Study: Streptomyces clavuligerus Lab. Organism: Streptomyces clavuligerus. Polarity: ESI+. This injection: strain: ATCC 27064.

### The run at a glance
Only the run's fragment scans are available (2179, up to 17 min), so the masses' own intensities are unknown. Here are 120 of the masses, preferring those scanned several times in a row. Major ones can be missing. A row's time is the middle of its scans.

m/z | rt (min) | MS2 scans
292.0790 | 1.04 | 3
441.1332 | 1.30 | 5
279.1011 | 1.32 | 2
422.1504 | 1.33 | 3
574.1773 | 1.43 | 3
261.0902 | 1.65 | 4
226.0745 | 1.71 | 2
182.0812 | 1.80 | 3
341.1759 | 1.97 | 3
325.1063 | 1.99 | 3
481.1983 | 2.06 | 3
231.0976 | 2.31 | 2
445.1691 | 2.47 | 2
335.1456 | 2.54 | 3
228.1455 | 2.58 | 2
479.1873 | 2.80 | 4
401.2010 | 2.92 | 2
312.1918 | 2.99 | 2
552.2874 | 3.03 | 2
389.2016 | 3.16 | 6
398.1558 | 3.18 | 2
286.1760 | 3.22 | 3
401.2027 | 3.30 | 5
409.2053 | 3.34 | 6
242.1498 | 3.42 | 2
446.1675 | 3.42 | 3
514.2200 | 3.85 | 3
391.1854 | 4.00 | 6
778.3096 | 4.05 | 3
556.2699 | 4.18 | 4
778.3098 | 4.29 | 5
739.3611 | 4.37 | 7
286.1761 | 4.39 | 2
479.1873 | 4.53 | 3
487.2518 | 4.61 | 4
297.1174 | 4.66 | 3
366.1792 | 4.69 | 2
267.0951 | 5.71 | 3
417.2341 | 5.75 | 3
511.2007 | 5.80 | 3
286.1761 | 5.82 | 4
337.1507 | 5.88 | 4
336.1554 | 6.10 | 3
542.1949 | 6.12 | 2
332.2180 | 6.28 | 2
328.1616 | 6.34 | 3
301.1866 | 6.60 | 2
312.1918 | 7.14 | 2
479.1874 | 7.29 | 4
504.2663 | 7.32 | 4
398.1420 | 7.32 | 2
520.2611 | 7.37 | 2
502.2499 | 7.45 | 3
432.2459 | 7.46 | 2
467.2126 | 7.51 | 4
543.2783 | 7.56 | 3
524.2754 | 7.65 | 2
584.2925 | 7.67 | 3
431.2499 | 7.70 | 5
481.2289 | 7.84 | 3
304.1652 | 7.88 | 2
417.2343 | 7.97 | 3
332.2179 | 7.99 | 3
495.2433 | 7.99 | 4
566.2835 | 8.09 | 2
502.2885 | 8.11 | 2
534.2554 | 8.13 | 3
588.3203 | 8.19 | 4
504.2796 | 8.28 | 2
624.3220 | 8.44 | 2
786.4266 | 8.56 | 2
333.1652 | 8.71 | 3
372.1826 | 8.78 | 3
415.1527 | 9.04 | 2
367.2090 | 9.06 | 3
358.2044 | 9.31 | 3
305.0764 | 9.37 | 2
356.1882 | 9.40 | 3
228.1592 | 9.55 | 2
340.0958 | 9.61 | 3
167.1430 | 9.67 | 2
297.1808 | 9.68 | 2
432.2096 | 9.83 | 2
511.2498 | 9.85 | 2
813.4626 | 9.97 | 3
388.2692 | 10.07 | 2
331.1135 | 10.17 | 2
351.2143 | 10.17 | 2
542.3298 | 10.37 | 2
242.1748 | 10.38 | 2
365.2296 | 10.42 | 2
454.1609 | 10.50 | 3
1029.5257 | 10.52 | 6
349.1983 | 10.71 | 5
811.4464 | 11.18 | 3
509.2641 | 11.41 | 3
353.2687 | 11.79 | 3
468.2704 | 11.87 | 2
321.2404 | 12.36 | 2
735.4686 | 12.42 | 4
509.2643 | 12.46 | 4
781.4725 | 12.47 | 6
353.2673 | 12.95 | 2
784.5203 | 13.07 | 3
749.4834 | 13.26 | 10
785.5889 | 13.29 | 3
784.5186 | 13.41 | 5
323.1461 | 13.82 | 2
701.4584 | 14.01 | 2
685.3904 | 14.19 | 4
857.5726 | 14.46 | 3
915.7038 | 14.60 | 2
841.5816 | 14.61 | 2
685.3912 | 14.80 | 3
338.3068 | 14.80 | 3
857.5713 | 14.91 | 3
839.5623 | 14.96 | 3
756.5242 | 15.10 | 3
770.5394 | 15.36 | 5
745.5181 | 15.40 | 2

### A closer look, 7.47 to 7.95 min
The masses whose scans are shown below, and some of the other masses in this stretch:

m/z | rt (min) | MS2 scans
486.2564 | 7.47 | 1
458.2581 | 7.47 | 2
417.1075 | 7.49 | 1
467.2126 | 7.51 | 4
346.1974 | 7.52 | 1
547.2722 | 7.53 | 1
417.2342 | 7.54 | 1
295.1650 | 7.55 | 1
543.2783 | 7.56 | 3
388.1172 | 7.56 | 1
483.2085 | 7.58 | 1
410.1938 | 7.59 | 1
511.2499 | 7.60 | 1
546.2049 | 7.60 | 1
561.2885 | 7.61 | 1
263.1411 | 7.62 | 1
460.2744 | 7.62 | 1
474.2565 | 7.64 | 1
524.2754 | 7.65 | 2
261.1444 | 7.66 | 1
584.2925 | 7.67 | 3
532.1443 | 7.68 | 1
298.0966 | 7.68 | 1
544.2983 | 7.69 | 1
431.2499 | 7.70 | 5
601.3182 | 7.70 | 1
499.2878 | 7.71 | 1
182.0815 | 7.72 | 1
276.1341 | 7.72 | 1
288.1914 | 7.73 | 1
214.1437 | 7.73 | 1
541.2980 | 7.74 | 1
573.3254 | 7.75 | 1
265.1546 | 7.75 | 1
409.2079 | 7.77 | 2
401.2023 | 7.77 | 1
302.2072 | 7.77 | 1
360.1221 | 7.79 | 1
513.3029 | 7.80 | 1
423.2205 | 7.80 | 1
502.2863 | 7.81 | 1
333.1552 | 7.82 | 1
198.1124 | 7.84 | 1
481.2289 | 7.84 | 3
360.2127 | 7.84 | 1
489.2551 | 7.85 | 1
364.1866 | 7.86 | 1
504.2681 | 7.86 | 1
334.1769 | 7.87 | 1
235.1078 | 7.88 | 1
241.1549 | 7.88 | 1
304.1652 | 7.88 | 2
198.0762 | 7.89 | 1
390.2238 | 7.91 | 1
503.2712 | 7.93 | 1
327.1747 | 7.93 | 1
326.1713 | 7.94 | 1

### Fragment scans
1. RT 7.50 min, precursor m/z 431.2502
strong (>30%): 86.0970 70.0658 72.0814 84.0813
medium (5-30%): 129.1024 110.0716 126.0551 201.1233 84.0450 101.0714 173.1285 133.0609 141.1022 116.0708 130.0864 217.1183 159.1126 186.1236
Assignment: [M+H]+ of C19H34N4O7; a weak lead is CCC(C)C(N)C(=O)NC(C)C(=O)NC(C(=O)NC(CCC(=O)O)C(=O)O)C(C)C or something close to it. Confidence 0.51.
Peaks:
- 70.0658: C4H8N+
- 72.0814: C4H10N+
- 84.0450: C4H6NO+
- 84.0813: C5H10N+
- 86.0970: C5H12N+
- 101.0714: C4H9N2O+
- 110.0716: C5H8N3+
- 116.0708: C5H10NO2+
- 126.0551: C6H8NO2+
- 129.1024: C6H13N2O+
- 130.0864: C6H12NO2+
- 133.0609: C4H9N2O3+
- 141.1022: C7H13N2O+
- 159.1126: C7H15N2O2+
- 173.1285: C8H17N2O2+
- 186.1236: C8H16N3O2+
- 201.1233: C9H17N2O3+
- 217.1183: C9H17N2O4+

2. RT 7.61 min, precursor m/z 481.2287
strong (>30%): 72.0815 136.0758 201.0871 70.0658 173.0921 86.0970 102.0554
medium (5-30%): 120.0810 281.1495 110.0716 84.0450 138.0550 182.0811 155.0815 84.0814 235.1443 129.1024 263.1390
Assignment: C22H33N4O8+; most likely C22H32N4O8 as [M+H]+. No structure assigned. Confidence 1.00.
Peaks:
- 70.0658: C4H8N+
- 72.0815: C4H10N+
- 84.0450: C4H6NO+
- 84.0814: C5H10N+
- 86.0970: C5H12N+
- 102.0554: C4H8NO2+
- 110.0716: C5H8N3+
- 120.0810: C8H10N+
- 129.1024: C6H13N2O+
- 136.0758: C8H10NO+
- 138.0550: C7H8NO2+
- 155.0815: C7H11N2O2+
- 173.0921: C7H13N2O3+
- 182.0811: C9H12NO3+
- 201.0871: C8H13N2O4+
- 235.1443: C13H19N2O2+
- 263.1390: C14H19N2O3+
- 281.1495: C14H21N2O4+

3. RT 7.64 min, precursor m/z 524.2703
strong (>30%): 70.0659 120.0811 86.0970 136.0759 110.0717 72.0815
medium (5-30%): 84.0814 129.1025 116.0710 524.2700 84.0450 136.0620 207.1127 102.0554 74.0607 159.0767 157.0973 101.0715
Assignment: Fragments with one fitting formula: 159.0767 C6H11N2O3+, 157.0973 C7H13N2O2+, 136.0759 C8H10NO+, 136.0620 C5H6N5+, 129.1025 C6H13N2O+, 120.0811 C8H10N+, 116.0710 C5H10NO2+, 110.0717 C5H8N3+, 102.0554 C4H8NO2+, 101.0715 C4H9N2O+, 86.0970 C5H12N+, 84.0814 C5H10N+, 84.0450 C4H6NO+, 74.0607 C3H8NO+. Often a marker: 136.0759 (tyrosine immonium), 136.0620 (protonated adenine), 120.0811 (phenylalanine immonium); isomers are possible. Formula: undetermined. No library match.

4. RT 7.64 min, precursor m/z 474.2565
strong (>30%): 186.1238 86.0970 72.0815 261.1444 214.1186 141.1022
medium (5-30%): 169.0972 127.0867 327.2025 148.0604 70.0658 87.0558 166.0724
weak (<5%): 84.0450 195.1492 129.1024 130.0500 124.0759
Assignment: C20H36N5O8+; most likely C20H35N5O8 as [M+H]+. No structure assigned. Confidence 0.97. Likely class: Polypeptides.
Peaks:
- 70.0658: C4H8N+
- 72.0815: C4H10N+
- 84.0450: C4H6NO+
- 86.0970: C5H12N+
- 87.0558: C3H7N2O+
- 127.0867: C6H11N2O+
- 129.1024: C6H13N2O+
- 141.1022: C7H13N2O+
- 148.0604: C5H10NO4+
- 166.0724: C6H8N5O+
- 169.0972: C8H13N2O2+
- 186.1238: C8H16N3O2+
- 195.1492: C11H19N2O+
- 214.1186: C9H16N3O3+
- 261.1444: C11H21N2O5+

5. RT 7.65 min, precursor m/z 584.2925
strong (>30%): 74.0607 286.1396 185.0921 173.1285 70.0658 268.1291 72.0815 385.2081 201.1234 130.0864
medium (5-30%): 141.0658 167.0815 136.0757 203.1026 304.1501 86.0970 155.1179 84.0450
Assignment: Fragments with one fitting formula: 173.1285 C8H17N2O2+, 167.0815 C8H11N2O2+, 155.1179 C8H15N2O+, 141.0658 C6H9N2O2+, 136.0757 C8H10NO+, 130.0864 C6H12NO2+, 86.0970 C5H12N+, 84.0450 C4H6NO+, 74.0607 C3H8NO+, 72.0815 C4H10N+. Often a marker: 136.0757 (tyrosine immonium), 86.0970 (leucine or isoleucine immonium), 84.0450 (glutamate or glutamine fragment); isomers are possible. Ranked ion formulas (unconfirmed): C26H42N5O10+ 0.17. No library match.

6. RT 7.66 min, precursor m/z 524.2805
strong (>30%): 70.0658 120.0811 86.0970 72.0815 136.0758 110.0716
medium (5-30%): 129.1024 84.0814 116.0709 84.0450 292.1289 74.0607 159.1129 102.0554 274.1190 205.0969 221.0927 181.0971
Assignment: Fragments with one fitting formula: 159.1129 C7H15N2O2+, 136.0758 C8H10NO+, 129.1024 C6H13N2O+, 120.0811 C8H10N+, 116.0709 C5H10NO2+, 110.0716 C5H8N3+, 102.0554 C4H8NO2+, 86.0970 C5H12N+, 84.0814 C5H10N+, 84.0450 C4H6NO+, 74.0607 C3H8NO+. Often a marker: 136.0758 (tyrosine immonium), 120.0811 (phenylalanine immonium), 110.0716 (histidine immonium); isomers are possible. Formula: undetermined. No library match.

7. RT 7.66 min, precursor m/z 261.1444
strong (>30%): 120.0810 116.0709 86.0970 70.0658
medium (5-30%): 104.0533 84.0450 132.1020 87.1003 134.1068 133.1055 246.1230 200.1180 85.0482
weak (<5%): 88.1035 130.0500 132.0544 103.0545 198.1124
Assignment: The ion is C11H21N2O5+. Confidence 0.98. Likely class: Carboxylic acids and derivatives.
Peaks:
- 70.0658: C4H8N+
- 84.0450: C4H6NO+
- 86.0970: C5H12N+
- 116.0709: C5H10NO2+
- 120.0810: C8H10N+
- 132.1020: C6H14NO2+

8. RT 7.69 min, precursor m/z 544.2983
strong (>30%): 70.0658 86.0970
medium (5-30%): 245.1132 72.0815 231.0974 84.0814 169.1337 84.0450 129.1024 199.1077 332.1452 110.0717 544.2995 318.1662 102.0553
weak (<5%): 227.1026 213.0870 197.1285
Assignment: C24H42N5O9+; most likely C24H41N5O9 as [M+H]+. No structure assigned. Confidence 0.77.
Peaks:
- 70.0658: C4H8N+
- 72.0815: C4H10N+
- 84.0450: C4H6NO+
- 84.0814: C5H10N+
- 86.0970: C5H12N+
- 102.0553: C4H8NO2+
- 110.0717: C5H8N3+
- 129.1024: C6H13N2O+
- 169.1337: C9H17N2O+
- 197.1285: C10H17N2O2+
- 199.1077: C9H15N2O3+
- 213.0870: C9H13N2O4+
- 227.1026: C10H15N2O4+
- 231.0974: C9H15N2O5+
- 245.1132: C10H17N2O5+
- 318.1662: C13H24N3O6+
- 332.1452: C13H22N3O7+
- 544.2995: C24H42N5O9+ (precursor)

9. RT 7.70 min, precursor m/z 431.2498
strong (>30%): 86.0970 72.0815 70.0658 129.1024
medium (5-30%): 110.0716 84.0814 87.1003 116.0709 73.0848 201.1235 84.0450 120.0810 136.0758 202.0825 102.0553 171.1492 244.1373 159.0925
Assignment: [M+H]+ of C19H34N4O7; a weak lead is CCC(C)C(N)C(=O)NC(C)C(=O)NC(C(=O)NC(CCC(=O)O)C(=O)O)C(C)C or something close to it. Confidence 0.51.
Peaks:
- 70.0658: C4H8N+
- 72.0815: C4H10N+
- 84.0450: C4H6NO+
- 84.0814: C5H10N+
- 86.0970: C5H12N+
- 102.0553: C4H8NO2+
- 110.0716: C5H8N3+
- 116.0709: C5H10NO2+
- 120.0810: C8H10N+
- 129.1024: C6H13N2O+
- 136.0758: C8H10NO+
- 159.0925: C10H11N2+
- 171.1492: C9H19N2O+
- 201.1235: C9H17N2O3+
- 202.0825: C7H12N3O4+

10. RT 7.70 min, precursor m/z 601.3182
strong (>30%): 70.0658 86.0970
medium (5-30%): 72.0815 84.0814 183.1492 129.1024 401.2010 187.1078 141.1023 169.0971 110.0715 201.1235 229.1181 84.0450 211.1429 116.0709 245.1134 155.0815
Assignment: Fragments with one fitting formula: 169.0971 C8H13N2O2+, 155.0815 C7H11N2O2+, 141.1023 C7H13N2O+, 129.1024 C6H13N2O+, 116.0709 C5H10NO2+, 110.0715 C5H8N3+, 86.0970 C5H12N+, 84.0814 C5H10N+, 84.0450 C4H6NO+. Often a marker: 86.0970 (leucine or isoleucine immonium), 84.0814 (lysine or pipecolate immonium); isomers are possible. Formula: undetermined. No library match.

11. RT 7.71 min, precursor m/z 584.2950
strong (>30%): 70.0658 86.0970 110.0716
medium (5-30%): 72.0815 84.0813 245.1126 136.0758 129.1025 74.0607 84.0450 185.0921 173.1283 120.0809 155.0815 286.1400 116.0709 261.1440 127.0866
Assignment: Fragments with one fitting formula: 155.0815 C7H11N2O2+, 136.0758 C8H10NO+, 129.1025 C6H13N2O+, 127.0866 C6H11N2O+, 120.0809 C8H10N+, 116.0709 C5H10NO2+, 110.0716 C5H8N3+, 86.0970 C5H12N+, 84.0813 C5H10N+, 84.0450 C4H6NO+, 74.0607 C3H8NO+, 72.0815 C4H10N+, 70.0658 C4H8N+. Often a marker: 136.0758 (tyrosine immonium), 110.0716 (histidine immonium), 86.0970 (leucine or isoleucine immonium); isomers are possible. Formula: undetermined. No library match.

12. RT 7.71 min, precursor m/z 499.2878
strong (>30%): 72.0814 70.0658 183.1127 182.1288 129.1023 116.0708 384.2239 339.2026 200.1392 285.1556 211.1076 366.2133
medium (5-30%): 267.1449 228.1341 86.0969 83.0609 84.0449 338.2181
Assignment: C22H39N6O7+; most likely C22H38N6O7 as [M+H]+. No structure assigned. Confidence 0.84. Likely class: Polypeptides.
Ranked candidates for C22H38N6O7 [M+H]+:
- CC(C)C(NC(=O)C(N)CCC(N)=O)C(=O)NCC(=O)NC(C(=O)N1CCCC1C(=O)O)C(C)C (in silico) (12%)
- none of these (88%)
Peaks:
- 70.0658: C4H8N+
- 72.0814: C4H10N+
- 83.0609: C4H7N2+
- 84.0449: C4H6NO+
- 86.0969: C5H12N+
- 116.0708: C5H10NO2+
- 129.1023: C6H13N2O+
- 182.1288: C9H16N3O+
- 183.1127: C9H15N2O2+
- 200.1392: C9H18N3O2+
- 211.1076: C10H15N2O3+
- 228.1341: C10H18N3O3+
- 285.1556: C12H21N4O4+
- 338.2181: C15H32NO7+
- 339.2026: C16H27N4O4+
- 366.2133: C17H28N5O4+
- 384.2239: C17H30N5O5+

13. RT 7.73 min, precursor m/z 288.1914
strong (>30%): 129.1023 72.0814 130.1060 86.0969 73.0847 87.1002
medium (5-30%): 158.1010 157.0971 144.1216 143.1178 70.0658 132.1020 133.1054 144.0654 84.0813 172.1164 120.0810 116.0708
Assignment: C13H26N3O4+; most likely C13H25N3O4 as [M+H]+. No structure assigned. Confidence 0.92. Likely class: Carboxylic acids and derivatives.
Ranked candidates for C13H25N3O4 [M+H]+:
- Gly-Val-Leu, CC(C)CC(NC(=O)C(NC(=O)CN)C(C)C)C(=O)O (31%)
- Gly-Val-Ile, CCC(C)C(NC(=O)C(NC(=O)CN)C(C)C)C(=O)O (7%)
- none of these (62%)
Peaks:
- 70.0658: C4H8N+
- 72.0814: C4H10N+
- 84.0813: C5H10N+
- 86.0969: C5H12N+
- 116.0708: C5H10NO2+
- 120.0810: C8H10N+
- 129.1023: C6H13N2O+
- 132.1020: C6H14NO2+
- 143.1178: C7H15N2O+
- 144.0654: C6H10NO3+
- 157.0971: C7H13N2O2+

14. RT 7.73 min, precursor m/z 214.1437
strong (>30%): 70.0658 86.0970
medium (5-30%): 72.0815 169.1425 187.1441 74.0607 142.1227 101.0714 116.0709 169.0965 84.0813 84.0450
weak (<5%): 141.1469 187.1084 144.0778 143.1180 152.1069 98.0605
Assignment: C11H20NO3+; most likely C11H19NO3 as [M+H]+. No structure assigned. Confidence 0.94.
Peaks:
- 70.0658: C4H8N+
- 72.0815: C4H10N+
- 74.0607: C3H8NO+
- 84.0450: C4H6NO+
- 84.0813: C5H10N+
- 86.0970: C5H12N+
- 116.0709: C5H10NO2+ (C6H10O lost)
- 142.1227: C8H16NO+ (C3H4O2 lost)

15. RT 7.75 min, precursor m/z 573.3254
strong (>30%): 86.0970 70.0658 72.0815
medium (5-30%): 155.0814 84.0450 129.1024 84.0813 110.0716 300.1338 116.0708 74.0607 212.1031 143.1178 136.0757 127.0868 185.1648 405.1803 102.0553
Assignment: Fragments with one fitting formula: 155.0814 C7H11N2O2+, 143.1178 C7H15N2O+, 136.0757 C8H10NO+, 129.1024 C6H13N2O+, 127.0868 C6H11N2O+, 116.0708 C5H10NO2+, 110.0716 C5H8N3+, 102.0553 C4H8NO2+, 86.0970 C5H12N+, 84.0813 C5H10N+, 84.0450 C4H6NO+, 72.0815 C4H10N+. Often a marker: 86.0970 (leucine or isoleucine immonium), 84.0450 (glutamate or glutamine fragment); isomers are possible. Formula: undetermined. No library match.

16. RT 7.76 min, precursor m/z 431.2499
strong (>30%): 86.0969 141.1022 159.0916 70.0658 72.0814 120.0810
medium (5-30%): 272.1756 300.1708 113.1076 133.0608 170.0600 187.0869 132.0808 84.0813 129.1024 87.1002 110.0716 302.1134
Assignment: [M+H]+ of C19H34N4O7; a weak lead is CCC(C)C(N)C(=O)NC(C)C(=O)NC(C(=O)NC(CCC(=O)O)C(=O)O)C(C)C or something close to it. This scan alone may not settle the call. Confidence 0.51.
Peaks:
- 70.0658: C4H8N+
- 72.0814: C4H10N+
- 84.0813: C5H10N+
- 86.0969: C5H12N+
- 110.0716: C5H8N3+
- 113.1076: C6H13N2+
- 120.0810: C8H10N+
- 129.1024: C6H13N2O+
- 132.0808: C9H10N+
- 133.0608: C4H9N2O3+
- 141.1022: C7H13N2O+
- 159.0916: C10H11N2+
- 170.0600: C11H8NO+
- 187.0869: C11H11N2O+
- 272.1756: C16H22N3O+
- 300.1708: C17H22N3O2+

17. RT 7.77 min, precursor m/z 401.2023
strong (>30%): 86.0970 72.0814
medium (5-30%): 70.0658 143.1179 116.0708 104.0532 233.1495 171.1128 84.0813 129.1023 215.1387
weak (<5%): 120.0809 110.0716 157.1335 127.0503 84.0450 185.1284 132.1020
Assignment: C17H29N4O7+; most likely C17H28N4O7 as [M+H]+. No structure assigned. Confidence 0.95.
Peaks:
- 70.0658: C4H8N+
- 72.0814: C4H10N+
- 84.0813: C5H10N+
- 86.0970: C5H12N+
- 110.0716: C5H8N3+
- 116.0708: C5H10NO2+
- 120.0809: C8H10N+
- 129.1023: C6H13N2O+
- 143.1179: C7H15N2O+
- 157.1335: C8H17N2O+
- 171.1128: C8H15N2O2+
- 215.1387: C10H19N2O3+
- 233.1495: C10H21N2O4+

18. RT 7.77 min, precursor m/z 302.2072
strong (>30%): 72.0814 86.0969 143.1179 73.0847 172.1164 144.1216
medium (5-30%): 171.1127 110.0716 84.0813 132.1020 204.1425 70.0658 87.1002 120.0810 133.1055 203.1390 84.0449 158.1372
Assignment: C14H28N3O4+; most likely C14H27N3O4 as [M+H]+. No structure assigned. Confidence 0.93.
Ranked candidates for C14H27N3O4 [M+H]+:
- Ala-Ile-Val, CCC(C)C(NC(=O)C(C)N)C(=O)NC(C(=O)O)C(C)C (8%)
- Ala-Val-Ile, CCC(C)C(NC(=O)C(NC(=O)C(C)N)C(C)C)C(=O)O (7%)
- none of these (85%)
Peaks:
- 70.0658: C4H8N+
- 72.0814: C4H10N+
- 84.0449: C4H6NO+
- 84.0813: C5H10N+
- 86.0969: C5H12N+
- 110.0716: C5H8N3+
- 120.0810: C8H10N+
- 132.1020: C6H14NO2+
- 143.1179: C7H15N2O+
- 171.1127: C8H15N2O2+
- 203.1390: C9H19N2O3+ (C5H9NO lost)

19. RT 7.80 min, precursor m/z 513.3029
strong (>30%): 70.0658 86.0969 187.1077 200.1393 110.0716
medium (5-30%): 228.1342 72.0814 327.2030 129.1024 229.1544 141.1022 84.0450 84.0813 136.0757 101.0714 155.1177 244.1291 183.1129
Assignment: Ion formula probably C23H41N6O7+. This spectrum alone may not be enough to confirm it. Confidence 0.54.
Peaks:
- 70.0658: C4H8N+
- 72.0814: C4H10N+
- 84.0450: C4H6NO+
- 84.0813: C5H10N+
- 86.0969: C5H12N+
- 101.0714: C4H9N2O+
- 110.0716: C5H8N3+
- 129.1024: C6H13N2O+
- 136.0757: C8H10NO+
- 141.1022: C7H13N2O+
- 155.1177: C8H15N2O+
- 183.1129: C9H15N2O2+
- 187.1077: C8H15N2O3+
- 200.1393: C9H18N3O2+
- 228.1342: C10H18N3O3+
- 229.1544: C11H21N2O3+
- 244.1291: C10H18N3O4+
- 327.2030: C15H27N4O4+

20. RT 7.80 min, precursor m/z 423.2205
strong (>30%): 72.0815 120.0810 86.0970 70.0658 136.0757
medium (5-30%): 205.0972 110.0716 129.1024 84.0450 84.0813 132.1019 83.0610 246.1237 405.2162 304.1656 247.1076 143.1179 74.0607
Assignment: Fragments with one fitting formula: 143.1179 C7H15N2O+, 136.0757 C8H10NO+, 132.1019 C6H14NO2+, 129.1024 C6H13N2O+, 120.0810 C8H10N+, 110.0716 C5H8N3+, 86.0970 C5H12N+, 84.0813 C5H10N+, 84.0450 C4H6NO+, 83.0610 C4H7N2+, 74.0607 C3H8NO+, 72.0815 C4H10N+. Often a marker: 136.0757 (tyrosine immonium), 120.0810 (phenylalanine immonium), 110.0716 (histidine immonium); isomers are possible. Formula: undetermined. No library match.

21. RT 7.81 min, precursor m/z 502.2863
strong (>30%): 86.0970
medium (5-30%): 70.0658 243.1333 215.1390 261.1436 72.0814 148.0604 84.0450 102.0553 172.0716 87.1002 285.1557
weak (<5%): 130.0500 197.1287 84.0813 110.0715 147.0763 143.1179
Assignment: Ion formula probably C22H40N5O8+. Confidence 0.68.
Peaks:
- 70.0658: C4H8N+
- 72.0814: C4H10N+
- 84.0450: C4H6NO+
- 84.0813: C5H10N+
- 86.0970: C5H12N+
- 102.0553: C4H8NO2+
- 110.0715: C5H8N3+
- 130.0500: C5H8NO3+
- 148.0604: C5H10NO4+
- 172.0716: C6H10N3O3+
- 197.1287: C10H17N2O2+
- 215.1390: C10H19N2O3+
- 243.1333: C9H17N5O3+•

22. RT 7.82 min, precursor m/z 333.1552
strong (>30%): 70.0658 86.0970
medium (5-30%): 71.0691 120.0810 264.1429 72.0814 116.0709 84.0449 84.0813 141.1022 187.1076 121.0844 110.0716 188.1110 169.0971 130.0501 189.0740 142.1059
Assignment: Fragments with one fitting formula: 169.0971 C8H13N2O2+, 141.1022 C7H13N2O+, 130.0501 C5H8NO3+, 120.0810 C8H10N+, 116.0709 C5H10NO2+, 110.0716 C5H8N3+, 86.0970 C5H12N+, 84.0813 C5H10N+, 84.0449 C4H6NO+, 72.0814 C4H10N+. Often a marker: 120.0810 (phenylalanine immonium), 86.0970 (leucine or isoleucine immonium); isomers are possible. Formula: undetermined. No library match.

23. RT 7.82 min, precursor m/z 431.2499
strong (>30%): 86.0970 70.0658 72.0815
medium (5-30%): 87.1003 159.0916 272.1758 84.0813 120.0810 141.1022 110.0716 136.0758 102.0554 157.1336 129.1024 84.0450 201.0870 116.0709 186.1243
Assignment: [M+H]+ of C19H34N4O7; a weak lead is CCC(C)C(N)C(=O)NC(C)C(=O)NC(C(=O)NC(CCC(=O)O)C(=O)O)C(C)C or something close to it. Confidence 0.51.
Peaks:
- 70.0658: C4H8N+
- 72.0815: C4H10N+
- 84.0450: C4H6NO+
- 84.0813: C5H10N+
- 86.0970: C5H12N+
- 102.0554: C4H8NO2+
- 110.0716: C5H8N3+
- 116.0709: C5H10NO2+
- 120.0810: C8H10N+
- 129.1024: C6H13N2O+
- 136.0758: C8H10NO+
- 141.1022: C7H13N2O+
- 157.1336: C8H17N2O+
- 159.0916: C10H11N2+
- 186.1243: C8H16N3O2+
- 201.0870: C8H13N2O4+
- 272.1758: C16H22N3O+

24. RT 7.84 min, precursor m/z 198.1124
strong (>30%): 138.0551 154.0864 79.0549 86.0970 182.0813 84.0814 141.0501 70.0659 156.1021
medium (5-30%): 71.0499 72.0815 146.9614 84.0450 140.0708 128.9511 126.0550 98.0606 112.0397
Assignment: The ion is C10H16NO3+. Confidence 0.99.
Peaks:
- 70.0659: C4H8N+
- 71.0499: C4H7O+
- 72.0815: C4H10N+
- 79.0549: C6H7+
- 84.0450: C4H6NO+
- 84.0814: C5H10N+
- 86.0970: C5H12N+
- 98.0606: C5H8NO+
- 112.0397: C5H6NO2+ (C5H10O lost)
- 126.0550: C6H8NO2+ (C4H8O lost)
- 138.0551: C7H8NO2+ (C3H8O lost)
- 140.0708: C7H10NO2+ (C3H6O lost)
- 154.0864: C8H12NO2+ (C2H4O lost)
- 156.1021: C8H14NO2+ (C2H2O lost)
- 182.0813: C9H12NO3+ (CH4 lost)

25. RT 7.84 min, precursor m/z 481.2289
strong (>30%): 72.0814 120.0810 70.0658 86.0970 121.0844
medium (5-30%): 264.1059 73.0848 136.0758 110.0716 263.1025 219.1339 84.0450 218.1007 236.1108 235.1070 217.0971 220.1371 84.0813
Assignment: Ion formula probably C22H33N4O8+. This spectrum alone may not be enough to confirm it. Confidence 0.58.
Peaks:
- 70.0658: C4H8N+
- 72.0814: C4H10N+
- 84.0450: C4H6NO+
- 84.0813: C5H10N+
- 86.0970: C5H12N+
- 110.0716: C5H8N3+
- 120.0810: C8H10N+
- 136.0758: C8H10NO+
- 217.0971: C12H13N2O2+
- 219.1339: C9H19N2O4+
- 263.1025: C13H15N2O4+

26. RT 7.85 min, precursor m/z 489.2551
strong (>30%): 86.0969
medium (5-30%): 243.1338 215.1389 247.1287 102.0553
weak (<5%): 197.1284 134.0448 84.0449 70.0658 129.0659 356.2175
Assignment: The ion is C21H37N4O9+. Confidence 1.00.
Peaks:
- 86.0969: C5H12N+
- 102.0553: C4H8NO2+
- 134.0448: C4H8NO4+
- 197.1284: C10H17N2O2+
- 215.1389: C10H19N2O3+
- 243.1338: C11H19N2O4+
- 247.1287: C10H19N2O5+

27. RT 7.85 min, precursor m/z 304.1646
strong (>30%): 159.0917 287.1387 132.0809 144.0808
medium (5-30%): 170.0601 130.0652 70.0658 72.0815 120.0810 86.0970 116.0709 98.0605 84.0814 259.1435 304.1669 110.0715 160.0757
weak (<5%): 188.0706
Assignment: [M+H]+ of C16H21N3O3; probably tryptophylvaline, CC(C)C(NC(=O)C(N)Cc1c[nH]c2ccccc12)C(=O)O or a near isomer. Confidence 0.73. Likely class: Carboxylic acids and derivatives.
Peaks:
- 70.0658: C4H8N+
- 72.0815: C4H10N+
- 84.0814: C5H10N+
- 86.0970: C5H12N+
- 98.0605: C5H8NO+
- 110.0715: C5H8N3+
- 116.0709: C5H10NO2+
- 120.0810: C8H10N+
- 130.0652: C9H8N+
- 132.0809: C9H10N+
- 144.0808: C10H10N+
- 159.0917: C10H11N2+
- 160.0757: C10H10NO+
- 170.0601: C11H8NO+
- 287.1387: C16H19N2O3+ (NH3 lost)
- 304.1669: C16H22N3O3+ (precursor)

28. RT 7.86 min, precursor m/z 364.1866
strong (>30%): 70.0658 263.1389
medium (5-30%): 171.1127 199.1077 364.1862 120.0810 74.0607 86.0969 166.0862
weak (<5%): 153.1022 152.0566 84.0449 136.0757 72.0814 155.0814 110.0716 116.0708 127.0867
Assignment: [M+H]+ of C18H25N3O5; probably Thr-Pro-Phe, CC(O)C(N)C(=O)N1CCCC1C(=O)NC(Cc1ccccc1)C(=O)O or a near isomer. Confidence 0.73. Likely class: Polypeptides.
Peaks:
- 70.0658: C4H8N+
- 74.0607: C3H8NO+
- 86.0969: C5H12N+
- 120.0810: C8H10N+
- 153.1022: C8H13N2O+
- 166.0862: C9H12NO2+
- 171.1127: C8H15N2O2+
- 199.1077: C9H15N2O3+
- 263.1389: C14H19N2O3+
- 364.1862: C18H26N3O5+ (precursor)

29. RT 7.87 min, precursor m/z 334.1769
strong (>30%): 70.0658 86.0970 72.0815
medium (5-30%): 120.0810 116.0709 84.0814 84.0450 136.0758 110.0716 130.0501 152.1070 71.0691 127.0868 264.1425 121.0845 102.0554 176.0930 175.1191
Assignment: Fragments with one fitting formula: 152.1070 C9H14NO+, 136.0758 C8H10NO+, 130.0501 C5H8NO3+, 127.0868 C6H11N2O+, 120.0810 C8H10N+, 116.0709 C5H10NO2+, 110.0716 C5H8N3+, 102.0554 C4H8NO2+, 86.0970 C5H12N+, 84.0814 C5H10N+, 84.0450 C4H6NO+, 72.0815 C4H10N+. Often a marker: 120.0810 (phenylalanine immonium), 86.0970 (leucine or isoleucine immonium), 84.0814 (lysine or pipecolate immonium); isomers are possible. Formula: undetermined. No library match.

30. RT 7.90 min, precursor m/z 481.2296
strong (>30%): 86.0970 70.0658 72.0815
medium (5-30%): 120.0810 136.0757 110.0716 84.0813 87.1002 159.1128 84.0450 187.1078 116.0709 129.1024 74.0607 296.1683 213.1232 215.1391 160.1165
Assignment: Ion formula probably C22H33N4O8+. This spectrum alone may not be enough to confirm it. Confidence 0.65.
Peaks:
- 70.0658: C4H8N+
- 72.0815: C4H10N+
- 74.0607: C3H8NO+
- 84.0450: C4H6NO+
- 84.0813: C5H10N+
- 86.0970: C5H12N+
- 110.0716: C5H8N3+
- 116.0709: C5H10NO2+
- 120.0810: C8H10N+
- 129.1024: C6H13N2O+
- 136.0757: C8H10NO+
- 159.1128: C7H15N2O2+
- 187.1078: C8H15N2O3+
- 213.1232: C10H17N2O3+
- 215.1391: C10H19N2O3+

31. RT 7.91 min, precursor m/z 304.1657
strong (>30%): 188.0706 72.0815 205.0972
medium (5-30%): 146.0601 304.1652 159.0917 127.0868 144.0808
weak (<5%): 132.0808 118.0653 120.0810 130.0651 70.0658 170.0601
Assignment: Neutral formula C16H21N3O3 ([M+H]+); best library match Val-trp, SMILES CC(C)C(N)C(=O)NC(Cc1c[nH]c2ccccc12)C(=O)O.
Peaks:
- 70.0658: C4H8N+
- 72.0815: C4H10N+ valine immonium
- 120.0810: C8H10N+
- 127.0868: C6H11N2O+
- 130.0651: C9H8N+ indolylmethyl (quinolinium)
- 132.0808: C9H10N+ from *Cc1c[nH]c2ccccc12
- 144.0808: C10H10N+
- 146.0601: C9H8NO+
- 159.0917: C10H11N2+ tryptophan immonium
- 170.0601: C11H8NO+
- 188.0706: C11H10NO2+ from *C(Cc1c[nH]c2ccccc12)C(=O)O
- 205.0972: C11H13N2O2+ from *NC(Cc1c[nH]c2ccccc12)C(=O)O
- 304.1652: C16H22N3O3+ (precursor)

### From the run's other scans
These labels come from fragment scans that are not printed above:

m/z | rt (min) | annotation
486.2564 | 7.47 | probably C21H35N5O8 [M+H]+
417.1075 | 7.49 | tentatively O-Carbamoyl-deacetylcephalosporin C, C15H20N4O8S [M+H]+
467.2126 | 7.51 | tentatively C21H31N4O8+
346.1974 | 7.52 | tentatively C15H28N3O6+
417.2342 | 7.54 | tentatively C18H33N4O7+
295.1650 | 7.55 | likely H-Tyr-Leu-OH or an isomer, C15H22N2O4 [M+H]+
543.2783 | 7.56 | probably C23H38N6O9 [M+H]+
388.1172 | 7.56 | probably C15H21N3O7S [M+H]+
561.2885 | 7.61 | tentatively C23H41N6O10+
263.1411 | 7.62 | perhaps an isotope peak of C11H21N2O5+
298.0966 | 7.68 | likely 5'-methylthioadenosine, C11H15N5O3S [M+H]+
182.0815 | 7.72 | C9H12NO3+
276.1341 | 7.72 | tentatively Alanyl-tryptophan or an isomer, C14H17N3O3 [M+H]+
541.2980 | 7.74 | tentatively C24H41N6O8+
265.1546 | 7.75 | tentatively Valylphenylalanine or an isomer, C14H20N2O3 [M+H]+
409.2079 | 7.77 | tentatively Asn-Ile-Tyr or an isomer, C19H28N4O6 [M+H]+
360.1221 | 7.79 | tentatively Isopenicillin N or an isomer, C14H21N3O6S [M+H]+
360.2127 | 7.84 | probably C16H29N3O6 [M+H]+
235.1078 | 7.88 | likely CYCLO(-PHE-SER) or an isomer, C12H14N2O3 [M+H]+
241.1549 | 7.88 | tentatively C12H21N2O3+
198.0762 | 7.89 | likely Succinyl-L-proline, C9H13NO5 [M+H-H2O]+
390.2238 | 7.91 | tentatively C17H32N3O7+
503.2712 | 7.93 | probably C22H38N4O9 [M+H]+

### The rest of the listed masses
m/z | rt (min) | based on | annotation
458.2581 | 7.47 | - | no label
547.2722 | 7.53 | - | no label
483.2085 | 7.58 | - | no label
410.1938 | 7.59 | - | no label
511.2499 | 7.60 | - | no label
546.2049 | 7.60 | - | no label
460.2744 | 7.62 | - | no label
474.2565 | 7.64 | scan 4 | probably C20H35N5O8 [M+H]+
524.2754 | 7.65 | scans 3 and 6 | no label
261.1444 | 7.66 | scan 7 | C11H21N2O5+
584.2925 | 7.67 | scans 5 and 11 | no label
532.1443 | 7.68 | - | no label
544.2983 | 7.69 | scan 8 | probably C24H41N5O9 [M+H]+
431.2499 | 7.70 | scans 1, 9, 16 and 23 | tentatively CCC(C)C(N)C(=O)NC(C)C(=O)NC(C(=O)NC(CCC(=O)O)C(=O)O)C(C)C or an isomer, C19H34N4O7 [M+H]+
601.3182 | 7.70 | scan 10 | no label
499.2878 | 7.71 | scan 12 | probably C22H38N6O7 [M+H]+
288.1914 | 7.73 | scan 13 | probably C13H25N3O4 [M+H]+
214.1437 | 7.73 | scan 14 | probably C11H19NO3 [M+H]+
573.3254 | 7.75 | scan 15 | no label
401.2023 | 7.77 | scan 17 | probably C17H28N4O7 [M+H]+
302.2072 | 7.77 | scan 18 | probably C14H27N3O4 [M+H]+
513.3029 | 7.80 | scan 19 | tentatively C23H41N6O7+
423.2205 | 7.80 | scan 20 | no label
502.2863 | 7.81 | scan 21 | tentatively C22H40N5O8+
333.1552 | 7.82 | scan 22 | no label
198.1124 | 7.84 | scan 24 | C10H16NO3+
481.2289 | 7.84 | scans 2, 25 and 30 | probably C22H32N4O8 [M+H]+
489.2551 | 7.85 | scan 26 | C21H37N4O9+
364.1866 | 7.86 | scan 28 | likely Thr-Pro-Phe or an isomer, C18H25N3O5 [M+H]+
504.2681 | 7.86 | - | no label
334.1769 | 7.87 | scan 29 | no label
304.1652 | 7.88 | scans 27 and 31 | likely tryptophylvaline or an isomer, C16H21N3O3 [M+H]+
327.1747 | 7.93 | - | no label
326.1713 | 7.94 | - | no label